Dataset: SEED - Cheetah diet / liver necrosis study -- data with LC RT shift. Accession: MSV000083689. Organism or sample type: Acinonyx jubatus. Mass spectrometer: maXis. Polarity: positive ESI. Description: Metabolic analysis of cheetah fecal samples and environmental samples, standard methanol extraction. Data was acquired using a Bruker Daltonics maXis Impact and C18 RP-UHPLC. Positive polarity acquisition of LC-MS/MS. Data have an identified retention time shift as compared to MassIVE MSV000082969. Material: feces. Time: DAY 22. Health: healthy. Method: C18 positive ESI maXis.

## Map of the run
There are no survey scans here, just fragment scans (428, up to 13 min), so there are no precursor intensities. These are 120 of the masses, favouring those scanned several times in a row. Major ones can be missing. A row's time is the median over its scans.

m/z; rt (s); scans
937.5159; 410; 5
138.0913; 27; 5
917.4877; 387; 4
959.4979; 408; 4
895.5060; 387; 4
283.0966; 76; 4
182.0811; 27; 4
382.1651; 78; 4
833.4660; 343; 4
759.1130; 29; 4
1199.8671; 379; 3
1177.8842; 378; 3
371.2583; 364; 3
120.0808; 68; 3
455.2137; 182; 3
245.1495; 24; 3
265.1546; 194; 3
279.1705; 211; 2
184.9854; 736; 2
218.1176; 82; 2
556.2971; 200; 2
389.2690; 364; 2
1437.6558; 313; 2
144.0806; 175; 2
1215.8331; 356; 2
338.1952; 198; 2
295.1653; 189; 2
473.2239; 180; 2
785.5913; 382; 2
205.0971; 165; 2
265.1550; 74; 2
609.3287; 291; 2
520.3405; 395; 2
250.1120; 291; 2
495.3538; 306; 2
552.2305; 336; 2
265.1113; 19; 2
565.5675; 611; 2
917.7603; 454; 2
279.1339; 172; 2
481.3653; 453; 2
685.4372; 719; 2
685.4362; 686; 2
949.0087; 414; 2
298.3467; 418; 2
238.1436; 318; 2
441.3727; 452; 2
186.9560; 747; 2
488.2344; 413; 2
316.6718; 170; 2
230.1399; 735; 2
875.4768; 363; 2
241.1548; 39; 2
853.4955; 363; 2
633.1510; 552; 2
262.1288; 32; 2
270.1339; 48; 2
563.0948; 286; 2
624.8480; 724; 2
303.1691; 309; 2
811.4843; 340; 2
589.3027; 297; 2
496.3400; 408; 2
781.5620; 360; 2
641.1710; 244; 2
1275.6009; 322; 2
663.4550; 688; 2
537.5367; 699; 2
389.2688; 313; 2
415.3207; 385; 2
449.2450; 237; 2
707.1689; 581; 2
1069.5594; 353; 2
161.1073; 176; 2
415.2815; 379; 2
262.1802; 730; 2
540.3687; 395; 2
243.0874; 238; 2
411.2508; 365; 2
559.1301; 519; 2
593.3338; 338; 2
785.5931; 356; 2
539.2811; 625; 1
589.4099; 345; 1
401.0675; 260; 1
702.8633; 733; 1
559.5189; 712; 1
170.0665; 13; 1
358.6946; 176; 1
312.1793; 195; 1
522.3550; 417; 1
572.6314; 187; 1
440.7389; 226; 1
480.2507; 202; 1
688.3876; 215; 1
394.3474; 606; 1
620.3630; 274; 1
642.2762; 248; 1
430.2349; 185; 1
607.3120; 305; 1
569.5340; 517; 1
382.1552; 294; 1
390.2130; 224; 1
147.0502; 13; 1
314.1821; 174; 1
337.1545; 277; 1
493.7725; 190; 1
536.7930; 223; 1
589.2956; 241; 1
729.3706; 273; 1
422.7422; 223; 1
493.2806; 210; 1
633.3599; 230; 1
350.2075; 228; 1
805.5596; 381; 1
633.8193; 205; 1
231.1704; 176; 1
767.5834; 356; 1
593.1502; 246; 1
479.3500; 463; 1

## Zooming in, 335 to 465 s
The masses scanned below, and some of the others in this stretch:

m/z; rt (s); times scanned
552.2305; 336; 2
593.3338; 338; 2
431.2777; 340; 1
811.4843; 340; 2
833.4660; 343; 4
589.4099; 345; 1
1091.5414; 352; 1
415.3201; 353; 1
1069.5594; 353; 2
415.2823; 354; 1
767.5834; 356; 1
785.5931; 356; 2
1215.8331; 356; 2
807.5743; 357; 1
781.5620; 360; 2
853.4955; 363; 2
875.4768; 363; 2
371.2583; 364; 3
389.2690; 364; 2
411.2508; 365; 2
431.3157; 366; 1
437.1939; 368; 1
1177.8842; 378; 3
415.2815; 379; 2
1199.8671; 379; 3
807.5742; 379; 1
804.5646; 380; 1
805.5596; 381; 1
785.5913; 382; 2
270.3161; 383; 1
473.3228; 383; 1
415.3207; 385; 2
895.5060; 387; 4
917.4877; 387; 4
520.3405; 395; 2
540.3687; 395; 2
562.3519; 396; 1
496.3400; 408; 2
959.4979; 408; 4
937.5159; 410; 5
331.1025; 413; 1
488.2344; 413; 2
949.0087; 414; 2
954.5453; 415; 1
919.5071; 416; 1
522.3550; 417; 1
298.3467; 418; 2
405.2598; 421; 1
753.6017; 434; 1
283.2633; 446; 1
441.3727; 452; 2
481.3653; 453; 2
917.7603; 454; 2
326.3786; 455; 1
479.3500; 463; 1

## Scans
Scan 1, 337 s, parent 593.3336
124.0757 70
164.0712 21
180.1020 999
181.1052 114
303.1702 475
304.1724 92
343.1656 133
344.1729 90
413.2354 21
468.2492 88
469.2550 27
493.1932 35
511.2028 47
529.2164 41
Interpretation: [M+H]+ of C33H44N4O6; best candidate, uncertain: Urobilinogen, CCC1=C(C)C(Cc2[nH]c(Cc3[nH]c(CC4NC(=O)C(C)=C4CC)c(C)c3CCC(=O)O)c(CCC(=O)O)c2C)NC1=O. (p = 0.64).
Annotated peaks:
  124.0757 C7H10NO+
  180.1020 C10H14NO2+
  303.1702 C17H23N2O3+
  343.1656 C19H23N2O4+
  468.2492 C26H34N3O5+
Possible structures for C33H44N4O6 [M+H]+ (probability):
  Urobilinogen, CCC1=C(C)C(Cc2[nH]c(Cc3[nH]c(CC4NC(=O)C(C)=C4CC)c(C)c3CCC(=O)O)c(CCC(=O)O)c2C)NC1=O 64%
  CCC1=C(C)C(Cc2[nH]c(Cc3[nH]c(CC4NC(=O)C(CC)=C4C)c(C)c3CCC(=O)O)c(CCC(=O)O)c2C)NC1=O 6%
  other 30%

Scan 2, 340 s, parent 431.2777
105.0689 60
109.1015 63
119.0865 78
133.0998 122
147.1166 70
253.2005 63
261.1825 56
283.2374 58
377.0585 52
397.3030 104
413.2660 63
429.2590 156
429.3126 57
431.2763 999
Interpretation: Composition C24H40NaO5+; not identified further. A better scan would help confirm this.

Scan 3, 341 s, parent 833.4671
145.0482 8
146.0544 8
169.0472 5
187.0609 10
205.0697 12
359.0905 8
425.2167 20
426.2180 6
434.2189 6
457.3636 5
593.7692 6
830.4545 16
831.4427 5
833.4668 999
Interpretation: Best ion formula, uncertain: C43H70NaO14+. A better scan would help confirm this. (p = 0.78).
Annotated peaks:
  169.0472 C6H10NaO4+
  187.0609 C8H11O5+
  205.0697 C8H13O6+
  457.3636 C28H50NaO3+
  833.4668 C43H70NaO14+ (precursor)

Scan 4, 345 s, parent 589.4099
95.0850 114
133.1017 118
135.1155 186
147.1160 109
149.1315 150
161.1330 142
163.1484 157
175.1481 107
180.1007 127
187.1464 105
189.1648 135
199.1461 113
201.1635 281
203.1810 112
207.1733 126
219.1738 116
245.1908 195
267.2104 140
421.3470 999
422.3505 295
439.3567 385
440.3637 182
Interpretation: C35H57O7+; most likely C35H56O7 as [M+H]+. No structure assigned. (p = 0.77).
Annotated peaks:
  95.0850 C7H11+
  133.1017 C10H13+
  147.1160 C11H15+
  149.1315 C11H17+
  161.1330 C12H17+
  163.1484 C12H19+
  175.1481 C13H19+
  189.1648 C14H21+
  201.1635 C15H21+
  207.1733 C14H23O+
  219.1738 C15H23O+
  245.1908 C17H25O+
  267.2104 C20H27+
  421.3470 C30H45O+
  439.3567 C30H47O2+
  440.3637 C30H48O2+•

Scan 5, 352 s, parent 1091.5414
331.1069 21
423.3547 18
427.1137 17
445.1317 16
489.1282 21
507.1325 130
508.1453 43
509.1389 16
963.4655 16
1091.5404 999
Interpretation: Likely Soyasaponin bg, CC1=C(O)C(=O)CC(OC2CC(C)(C)CC3C4=CCC5C6(C)CCC(OC7OC(C(=O)O)C(O)C(O)C7OC7OC(CO)C(O)C(O)C7OC7OC(C)C(O)C(O)C7O)C(C)(CO)C6CCC5(C)C4(C)CCC23C)O1 or a close isomer (C54H84O21, [M+Na]+). (p = 0.79).
Annotated peaks:
  445.1317 C17H26NaO12+
  1091.5404 C54H84NaO21+ (precursor)

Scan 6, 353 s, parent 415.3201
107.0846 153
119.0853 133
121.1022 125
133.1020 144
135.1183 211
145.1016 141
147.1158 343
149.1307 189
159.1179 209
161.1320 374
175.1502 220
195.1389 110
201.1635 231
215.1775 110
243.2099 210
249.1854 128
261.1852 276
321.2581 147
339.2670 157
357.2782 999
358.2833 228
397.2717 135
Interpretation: [M+H-2H2O]+ of C27H46O5; a weak lead is CC(CCC(=O)OCCCO)C1CCC2C3CCC4CC(O)CCC4(C)C3CC(O)C12C or something close to it. (p = 0.61). Class: Steroids and steroid derivatives.
Annotated peaks:
  107.0846 C8H11+
  119.0853 C9H11+
  133.1020 C10H13+
  145.1016 C11H13+
  161.1320 C12H17+
  195.1389 C12H19O2+
  201.1635 C15H21+
  243.2099 C18H27+
  249.1854 C16H25O2+
  261.1852 C17H25O2+
  321.2581 C24H33+
  339.2670 C24H35O+ loss of C3H8O2
  357.2782 C24H37O2+ loss of C3H6O
Possible structures (probability):
  CC(CCC(=O)OCCCO)C1CCC2C3CCC4CC(O)CCC4(C)C3CC(O)C12C as [M+H-2H2O]+ 30%
  CC(CCC(=O)OCCCO)C1CCC2C3C(O)CC4CC(O)CCC4(C)C3CCC12C as [M+H-2H2O]+ 14%
  C=CCOC(=O)CCC(C)C1CCC2C3CCC4CC(O)CCC4(C)C3CC(O)C12C as [M+H-H2O]+ 7%
  COCCOC(=O)CCC(C)C1CCC2C3CCC4CC(O)CCC4(C)C3CC(O)C12C as [M+H-2H2O]+ 3%
  other 46%

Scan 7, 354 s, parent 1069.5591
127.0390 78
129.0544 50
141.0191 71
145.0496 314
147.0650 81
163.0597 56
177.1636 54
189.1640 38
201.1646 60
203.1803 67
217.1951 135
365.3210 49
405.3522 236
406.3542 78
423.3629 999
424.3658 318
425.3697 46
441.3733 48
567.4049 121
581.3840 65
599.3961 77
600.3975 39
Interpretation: Appears at about the same time as scan 5, and the two masses fit one molecule, C54H84O21, as [M+Na]+ there and [M+H]+ here. Likely Soyasaponin bg, CC1=C(O)C(=O)CC(OC2CC(C)(C)CC3C4=CCC5C6(C)CCC(OC7OC(C(=O)O)C(O)C(O)C7OC7OC(CO)C(O)C(O)C7OC7OC(C)C(O)C(O)C7O)C(C)(CO)C6CCC5(C)C4(C)CCC23C)O1 or a close isomer (C54H84O21, [M+H]+). (p = 0.72).
Annotated peaks:
  127.0390 C6H7O3+
  129.0544 C6H9O3+
  141.0191 C6H5O4+
  145.0496 C6H9O4+
  147.0650 C6H11O4+
  163.0597 C6H11O5+
  177.1636 C13H21+
  201.1646 C15H21+
  203.1803 C15H23+
  217.1951 C16H25+
  365.3210 C27H41+
  405.3522 C30H45+
  423.3629 C30H47O+
  441.3733 C30H49O2+
  599.3961 C36H55O7+

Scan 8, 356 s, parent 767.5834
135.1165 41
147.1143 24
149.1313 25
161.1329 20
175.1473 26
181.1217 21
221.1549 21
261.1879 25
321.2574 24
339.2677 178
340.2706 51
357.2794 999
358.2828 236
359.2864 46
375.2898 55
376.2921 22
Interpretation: C48H79O7+; most likely C48H78O7 as [M+H]+. No structure assigned. (p = 0.91).
Annotated peaks:
  135.1165 C10H15+
  339.2677 C24H35O+
  357.2794 C24H37O2+
  375.2898 C24H39O3+
Possible structures for C48H78O7 [M+H]+ (probability):
  CC(CCC(=O)OC1CCC2(C)C(C1)CC(O)C1C2CCC2(C)C(C(C)CCC(=O)O)CCC12)C1CCC2C3C(O)CC4CC(O)CCC4(C)C3CCC12C 12%
  CC(CCC(=O)OC1CCC2(C)C(CCC3C2CC(O)C2(C)C(C(C)CCC(=O)O)CCC32)C1)C1CCC2C3CCC4CC(O)CCC4(C)C3CC(O)C12C 8%
  CC(CCC(=O)O)C1CCC2C3C(O)CC4CC(OC(=O)CCC(C)C5CCC6C7CCC8CC(O)CCC8(C)C7CC(O)C56C)CCC4(C)C3CCC12C 3%
  CC(CCC(=O)OC1CCC2(C)C(C1)CC(O)C1C2CCC2(C)C(C(C)CCC(=O)O)CCC12)C1CCC2C3CC(O)C4CC(O)CCC4(C)C3CCC12C 3%
  CC(CCC(=O)OC1CC2CC(O)CCC2(C)C2CCC3(C)C(C(C)CCC(=O)O)CCC3C12)C1CCC2C3C(O)CC4CC(O)CCC4(C)C3CCC12C 3%
  other 71%

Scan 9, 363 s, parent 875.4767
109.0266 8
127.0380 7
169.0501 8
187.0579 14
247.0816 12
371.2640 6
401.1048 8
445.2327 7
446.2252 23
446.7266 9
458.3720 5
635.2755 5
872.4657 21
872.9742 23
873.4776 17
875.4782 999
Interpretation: Composition C45H72NaO15+; not identified further. This ion alone may not settle the call.

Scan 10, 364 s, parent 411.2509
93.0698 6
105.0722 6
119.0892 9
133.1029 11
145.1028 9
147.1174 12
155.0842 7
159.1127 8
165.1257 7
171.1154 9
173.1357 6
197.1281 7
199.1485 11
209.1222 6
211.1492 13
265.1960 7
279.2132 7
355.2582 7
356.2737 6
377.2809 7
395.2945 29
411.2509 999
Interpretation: Best ion formula, uncertain: C24H36NaO4+.

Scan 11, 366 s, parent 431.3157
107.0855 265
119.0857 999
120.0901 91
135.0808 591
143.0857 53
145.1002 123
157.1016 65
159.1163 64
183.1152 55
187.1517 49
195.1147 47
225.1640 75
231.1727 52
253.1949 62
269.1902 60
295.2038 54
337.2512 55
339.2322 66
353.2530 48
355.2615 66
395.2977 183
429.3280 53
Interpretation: C27H43O4+; most likely C27H42O4 as [M+H]+. No structure assigned. (p = 0.79).
Annotated peaks:
  107.0855 C8H11+
  119.0857 C9H11+
  135.0808 C9H11O+
  143.0857 C11H11+
  157.1016 C12H13+
  159.1163 C12H15+
  225.1640 C17H21+
  253.1949 C19H25+
  269.1902 C19H25O+
  337.2512 C24H33O+
  355.2615 C24H35O2+ loss of C3H8O2

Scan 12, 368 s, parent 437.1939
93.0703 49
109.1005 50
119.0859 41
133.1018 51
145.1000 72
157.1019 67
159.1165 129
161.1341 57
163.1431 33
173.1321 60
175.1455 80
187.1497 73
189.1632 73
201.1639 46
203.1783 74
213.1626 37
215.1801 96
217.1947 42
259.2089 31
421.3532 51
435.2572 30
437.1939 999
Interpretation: [M+Na]+ of C24H30O6; best candidate, uncertain: Eplerenone, COC(=O)C1CC2=CC(=O)CCC2(C)C23OC2CC2(C)C(CCC24CCC(=O)O4)C13. A better scan would help confirm this. (p = 0.52).
Annotated peaks:
  93.0703 C7H9+
  109.1005 C8H13+
  119.0859 C9H11+
  133.1018 C10H13+
  157.1019 C12H13+
  159.1165 C12H15+
  173.1321 C13H17+
  189.1632 C14H21+
  201.1639 C15H21+
  215.1801 C16H23+
  217.1947 C16H25+
  437.1939 C24H30NaO6+ (precursor)
Possible structures for C24H30O6 [M+Na]+ (probability):
  Eplerenone, COC(=O)C1CC2=CC(=O)CCC2(C)C23OC2CC2(C)C(CCC24CCC(=O)O4)C13 52%
  other 48%

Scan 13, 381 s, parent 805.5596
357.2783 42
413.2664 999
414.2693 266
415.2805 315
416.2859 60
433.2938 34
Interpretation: [M+Na]+ of C48H78O8; a weak lead is CC(CCC(=O)O)C1CCC2C3C(O)CC4CC(OC(=O)CCC(C)C5CCC6C7C(O)CC8CC(O)CCC8(C)C7CC(O)C56C)CCC4(C)C3CCC12C or something close to it. This ion alone may not settle the call. (p = 0.51).
Annotated peaks:
  357.2783 C24H37O2+
  413.2664 C24H38NaO4+
  415.2805 C24H40NaO4+

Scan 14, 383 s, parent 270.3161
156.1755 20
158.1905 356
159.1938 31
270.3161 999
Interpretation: [M]+ of C18H40N, probably Dimethyldioctylammonium, CCCCCCCC[N+](C)(C)CCCCCCCC. (p = 0.83).
Annotated peaks:
  156.1755 C10H22N+
  158.1905 C10H24N+
  270.3161 C18H40N+ (precursor)
Possible structures for C18H40N [M]+ (probability):
  Dimethyldioctylammonium, CCCCCCCC[N+](C)(C)CCCCCCCC 83%
  other 17%

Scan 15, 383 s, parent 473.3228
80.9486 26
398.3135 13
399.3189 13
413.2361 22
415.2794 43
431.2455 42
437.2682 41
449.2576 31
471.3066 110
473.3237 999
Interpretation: C27H46NaO5+; most likely C27H46O5 as [M+Na]+. No structure assigned.

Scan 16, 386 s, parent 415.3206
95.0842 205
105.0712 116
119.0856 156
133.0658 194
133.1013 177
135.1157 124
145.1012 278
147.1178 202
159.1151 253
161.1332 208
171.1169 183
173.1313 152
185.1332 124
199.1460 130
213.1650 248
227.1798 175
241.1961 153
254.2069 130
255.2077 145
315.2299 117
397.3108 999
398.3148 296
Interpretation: Composition C27H43O3+; not identified further. A better scan would help confirm this. (p = 0.98).
Annotated peaks:
  119.0856 C9H11+
  133.1013 C10H13+
  145.1012 C11H13+
  147.1178 C11H15+
  161.1332 C12H17+
  171.1169 C13H15+
  185.1332 C14H17+
  227.1798 C17H23+
  241.1961 C18H25+
  397.3108 C27H41O2+ loss of H2O

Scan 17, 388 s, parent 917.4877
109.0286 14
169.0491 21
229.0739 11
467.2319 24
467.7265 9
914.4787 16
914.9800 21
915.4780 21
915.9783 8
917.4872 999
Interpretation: Best ion formula, uncertain: C47H74NaO16+. A better scan would help confirm this.

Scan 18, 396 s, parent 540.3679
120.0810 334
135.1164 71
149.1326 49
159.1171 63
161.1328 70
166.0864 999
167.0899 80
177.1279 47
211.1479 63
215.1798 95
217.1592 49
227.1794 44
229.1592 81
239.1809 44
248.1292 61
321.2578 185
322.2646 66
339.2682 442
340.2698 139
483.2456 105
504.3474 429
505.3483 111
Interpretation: [M+H]+ of C33H49NO5, probably Phe-DCA, CC(CCC(=O)NC(Cc1ccccc1)C(=O)O)C1CCC2C3CCC4CC(O)CCC4(C)C3CC(O)C12C. (p = 0.73).
Annotated peaks:
  120.0810 C8H10N+ phenylalanine immonium
  135.1164 C10H15+
  149.1326 C11H17+
  159.1171 C12H15+
  161.1328 C12H17+
  166.0864 C9H12NO2+ (*NC(Cc1ccccc1)C(=O)O)
  177.1279 C12H17O+
  211.1479 C16H19+
  215.1798 C16H23+
  217.1592 C15H21O+
  227.1794 C17H23+
  229.1592 C16H21O+
  248.1292 C14H18NO3+ (*C(C)CCC(=O)NC(Cc1ccccc1)C(=O)O)
  321.2578 C24H33+
  339.2682 C24H35O+
  504.3474 C33H46NO3+ loss of 2 H2O
Possible structures for C33H49NO5 [M+H]+ (probability):
  Phe-DCA, CC(CCC(=O)NC(Cc1ccccc1)C(=O)O)C1CCC2C3CCC4CC(O)CCC4(C)C3CC(O)C12C 73%
  Phenylalanine conjugated chenodeoxycholic acid, CC(CCC(=O)NC(Cc1ccccc1)C(=O)O)C1CCC2C3C(O)CC4CC(O)CCC4(C)C3CCC12C 4%
  other 23%

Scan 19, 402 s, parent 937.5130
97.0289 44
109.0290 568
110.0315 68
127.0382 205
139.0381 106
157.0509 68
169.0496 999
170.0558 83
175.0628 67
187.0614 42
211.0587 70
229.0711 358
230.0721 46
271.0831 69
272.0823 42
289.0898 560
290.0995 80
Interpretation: Composition C49H77O17+; not identified further. A better scan would help confirm this. (p = 0.92).
Annotated peaks:
  97.0289 C5H5O2+
  109.0290 C6H5O2+
  127.0382 C6H7O3+
  139.0381 C7H7O3+
  169.0496 C8H9O4+
  229.0711 C10H13O6+

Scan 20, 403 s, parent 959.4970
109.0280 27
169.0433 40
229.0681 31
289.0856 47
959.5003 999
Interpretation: C49H76NaO17+; most likely C49H76O17 as [M+Na]+. No structure assigned. This ion alone may not settle the call. (p = 0.88).
Annotated peaks:
  109.0280 C6H5O2+
  229.0681 C8H14NaO6+
  289.0856 C19H13O3+
  959.5003 C49H76NaO17+ (precursor)

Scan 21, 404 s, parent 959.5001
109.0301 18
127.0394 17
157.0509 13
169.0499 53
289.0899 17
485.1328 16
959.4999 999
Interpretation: C49H76NaO17+; most likely C49H76O17 as [M+Na]+. No structure assigned. This ion alone may not settle the call. (p = 0.90).
Annotated peaks:
  127.0394 C6H7O3+
  169.0499 C8H9O4+
  289.0899 C10H18NaO8+
  959.4999 C49H76NaO17+ (precursor)

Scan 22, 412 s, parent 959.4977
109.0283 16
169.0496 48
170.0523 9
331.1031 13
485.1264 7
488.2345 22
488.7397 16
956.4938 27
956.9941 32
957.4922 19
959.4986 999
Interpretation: C49H76NaO17+; most likely C49H76O17 as [M+Na]+. No structure assigned. This ion alone may not settle the call. (p = 0.82).
Annotated peaks:
  109.0283 C6H5O2+
  169.0496 C8H9O4+
  331.1031 C14H19O9+
  485.1264 C19H26NaO13+

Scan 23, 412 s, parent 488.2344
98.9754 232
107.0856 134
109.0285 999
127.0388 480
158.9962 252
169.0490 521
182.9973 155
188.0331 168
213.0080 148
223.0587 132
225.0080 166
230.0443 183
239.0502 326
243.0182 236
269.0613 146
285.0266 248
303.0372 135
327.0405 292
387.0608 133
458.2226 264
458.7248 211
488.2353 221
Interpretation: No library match. Formula: undetermined. Precursor loses CH2O to 458.2226. Low-mass fragments fit 109.0285 C6H5O2+, 107.0856 C8H11+.

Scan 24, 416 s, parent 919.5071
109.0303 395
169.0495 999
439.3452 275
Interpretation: Composition C49H75O16+; not identified further. A better scan would help confirm this. (p = 0.94).
Annotated peaks:
  169.0495 C8H9O4+

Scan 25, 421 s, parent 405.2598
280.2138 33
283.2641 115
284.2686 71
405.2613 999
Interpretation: Best ion formula, uncertain: C22H38NaO5+. A better scan would help confirm this. (p = 0.70).
Annotated peaks:
  283.2641 C18H35O2+
  405.2613 C22H38NaO5+ (precursor)
Possible structures for C22H38O5 [M+Na]+ (probability):
  Unoprostone, CCCCCCCC(=O)CCC1C(O)CC(O)C1CC=CCCCC(=O)O 14%
  other 86%

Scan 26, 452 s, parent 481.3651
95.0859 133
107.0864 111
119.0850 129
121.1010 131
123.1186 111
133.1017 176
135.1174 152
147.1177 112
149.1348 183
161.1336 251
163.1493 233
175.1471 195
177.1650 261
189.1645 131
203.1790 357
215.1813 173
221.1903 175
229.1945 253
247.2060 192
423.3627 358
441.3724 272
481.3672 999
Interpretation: C30H50NaO3+; most likely C30H50O3 as [M+Na]+. No structure assigned. (p = 0.86).
Annotated peaks:
  95.0859 C7H11+
  107.0864 C8H11+
  119.0850 C9H11+
  121.1010 C9H13+
  133.1017 C10H13+
  135.1174 C10H15+
  147.1177 C11H15+
  189.1645 C14H21+
  203.1790 C15H23+
  221.1903 C15H25O+
  229.1945 C17H25+
  247.2060 C17H27O+
  423.3627 C30H47O+
  481.3672 C30H50NaO3+ (precursor)

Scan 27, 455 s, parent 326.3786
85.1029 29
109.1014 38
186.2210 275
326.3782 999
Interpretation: [M]+ of C22H48N; a weak lead is Didecyl-dimethylammonium, CCCCCCCCCC[N+](C)(C)CCCCCCCCCC or something close to it. (p = 0.68).
Annotated peaks:
  186.2210 C12H28N+
  326.3782 C22H48N+ (precursor)

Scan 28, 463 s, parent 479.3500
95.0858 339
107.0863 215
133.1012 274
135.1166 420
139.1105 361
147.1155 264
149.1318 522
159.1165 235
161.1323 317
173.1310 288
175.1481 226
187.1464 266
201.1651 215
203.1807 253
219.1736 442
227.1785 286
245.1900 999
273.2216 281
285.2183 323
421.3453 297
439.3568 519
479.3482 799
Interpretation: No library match. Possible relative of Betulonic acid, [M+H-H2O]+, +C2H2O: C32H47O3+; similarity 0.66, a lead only. Formula: undetermined. Low-mass fragments fit 161.1323 C12H17+, 159.1165 C12H15+, 149.1318 C11H17+, 135.1166 C10H15+, 133.1012 C10H13+, 107.0863 C8H11+, 95.0858 C7H11+.

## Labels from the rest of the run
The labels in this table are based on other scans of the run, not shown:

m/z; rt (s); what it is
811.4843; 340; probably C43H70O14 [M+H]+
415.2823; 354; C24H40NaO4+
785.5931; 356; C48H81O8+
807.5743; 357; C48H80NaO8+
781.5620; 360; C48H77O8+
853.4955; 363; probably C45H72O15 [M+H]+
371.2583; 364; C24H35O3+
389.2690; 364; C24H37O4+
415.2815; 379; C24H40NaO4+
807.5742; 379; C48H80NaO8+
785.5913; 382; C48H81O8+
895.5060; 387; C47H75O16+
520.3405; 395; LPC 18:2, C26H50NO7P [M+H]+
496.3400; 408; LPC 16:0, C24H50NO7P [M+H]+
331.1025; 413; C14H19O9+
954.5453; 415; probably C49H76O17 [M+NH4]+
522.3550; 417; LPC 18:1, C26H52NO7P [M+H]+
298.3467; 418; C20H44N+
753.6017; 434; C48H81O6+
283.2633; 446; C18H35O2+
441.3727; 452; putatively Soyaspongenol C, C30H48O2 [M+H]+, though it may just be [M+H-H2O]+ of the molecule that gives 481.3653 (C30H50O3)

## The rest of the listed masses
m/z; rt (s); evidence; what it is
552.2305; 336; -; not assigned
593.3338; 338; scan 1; tentatively Urobilinogen, C33H44N4O6 [M+H]+
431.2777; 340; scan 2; probably C24H40NaO5+
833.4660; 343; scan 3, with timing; probably [M+Na]+ of the molecule that gives 811.4843 (C43H70O14)
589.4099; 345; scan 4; probably C35H56O7 [M+H]+
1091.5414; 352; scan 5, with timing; probably [M+Na]+ of the molecule that gives 1069.5594 (likely Soyasaponin bg or an isomer)
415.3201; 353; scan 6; tentatively CC(CCC(=O)OCCCO)C1CCC2C3CCC4CC(O)CCC4(C)C3CC(O)C12C or an isomer, C27H46O5 [M+H-2H2O]+
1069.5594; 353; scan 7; likely Soyasaponin bg or an isomer, C54H84O21 [M+H]+
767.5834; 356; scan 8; probably C48H78O7 [M+H]+
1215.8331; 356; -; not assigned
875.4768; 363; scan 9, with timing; probably [M+Na]+ of the molecule that gives 853.4955 (C45H72O15)
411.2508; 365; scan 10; tentatively C24H36NaO4+
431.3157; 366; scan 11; probably C27H42O4 [M+H]+
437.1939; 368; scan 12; tentatively Eplerenone, C24H30O6 [M+Na]+
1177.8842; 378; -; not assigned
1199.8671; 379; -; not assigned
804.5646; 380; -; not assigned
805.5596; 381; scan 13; tentatively CC(CCC(=O)O)C1CCC2C3C(O)CC4CC(OC(=O)CCC(C)C5CCC6C7C(O)CC8CC(O)CCC8(C)C7CC(O)C56C)CCC4(C)C3CCC12C or an isomer, C48H78O8 [M+Na]+
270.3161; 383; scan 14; likely Dimethyldioctylammonium, C18H40N [M]+, usually a lab contaminant
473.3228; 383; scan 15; probably C27H46O5 [M+Na]+
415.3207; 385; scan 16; probably C27H43O3+
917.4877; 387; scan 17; tentatively C47H74NaO16+
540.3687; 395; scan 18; likely Phe-DCA, C33H49NO5 [M+H]+
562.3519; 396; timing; probably [M+Na]+ of the molecule that gives 540.3687 (likely Phe-DCA)
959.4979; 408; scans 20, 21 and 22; probably C49H76O17 [M+Na]+
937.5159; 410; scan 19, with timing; probably [M+H]+ of the molecule that gives 959.4979 (C49H76O17)
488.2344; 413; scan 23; not assigned
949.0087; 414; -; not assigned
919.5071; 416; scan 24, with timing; probably [M+H-H2O]+ of the molecule that gives 954.5453 (C49H76O17)
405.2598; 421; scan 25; tentatively C22H38NaO5+
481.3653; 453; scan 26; probably C30H50O3 [M+Na]+
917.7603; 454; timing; probably [2M+H]+ of the molecule that gives 481.3653 (C30H50O3)
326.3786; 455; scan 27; tentatively Didecyl-dimethylammonium or an isomer, C22H48N [M]+, usually a lab contaminant
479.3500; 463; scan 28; not assigned

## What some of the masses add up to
- At 340 s, 2 masses probably come from one molecule, C43H70O14: 811.4843 [M+H]+ and 833.4660 [M+Na]+.
- At 353 s, 2 masses probably come from one molecule, likely Soyasaponin bg or an isomer (C54H84O21): 1069.5594 [M+H]+ and 1091.5414 [M+Na]+.
- At 363 s, 2 masses probably come from one molecule, C45H72O15: 853.4955 [M+H]+ and 875.4768 [M+Na]+.
- At 395 s, 2 masses probably come from one molecule, likely Phe-DCA (C33H49NO5): 540.3687 [M+H]+ and 562.3519 [M+Na]+.
- At 408 s, 2 masses probably come from one molecule, C49H76O17: 959.4979 [M+Na]+ and 937.5159 [M+H]+.
- At 415 s, 2 masses probably come from one molecule, C49H76O17: 954.5453 [M+NH4]+ and 919.5071 [M+H-H2O]+.
- At 453 s, 2 masses probably come from one molecule, C30H50O3: 481.3653 [M+Na]+ and 917.7603 [2M+H]+.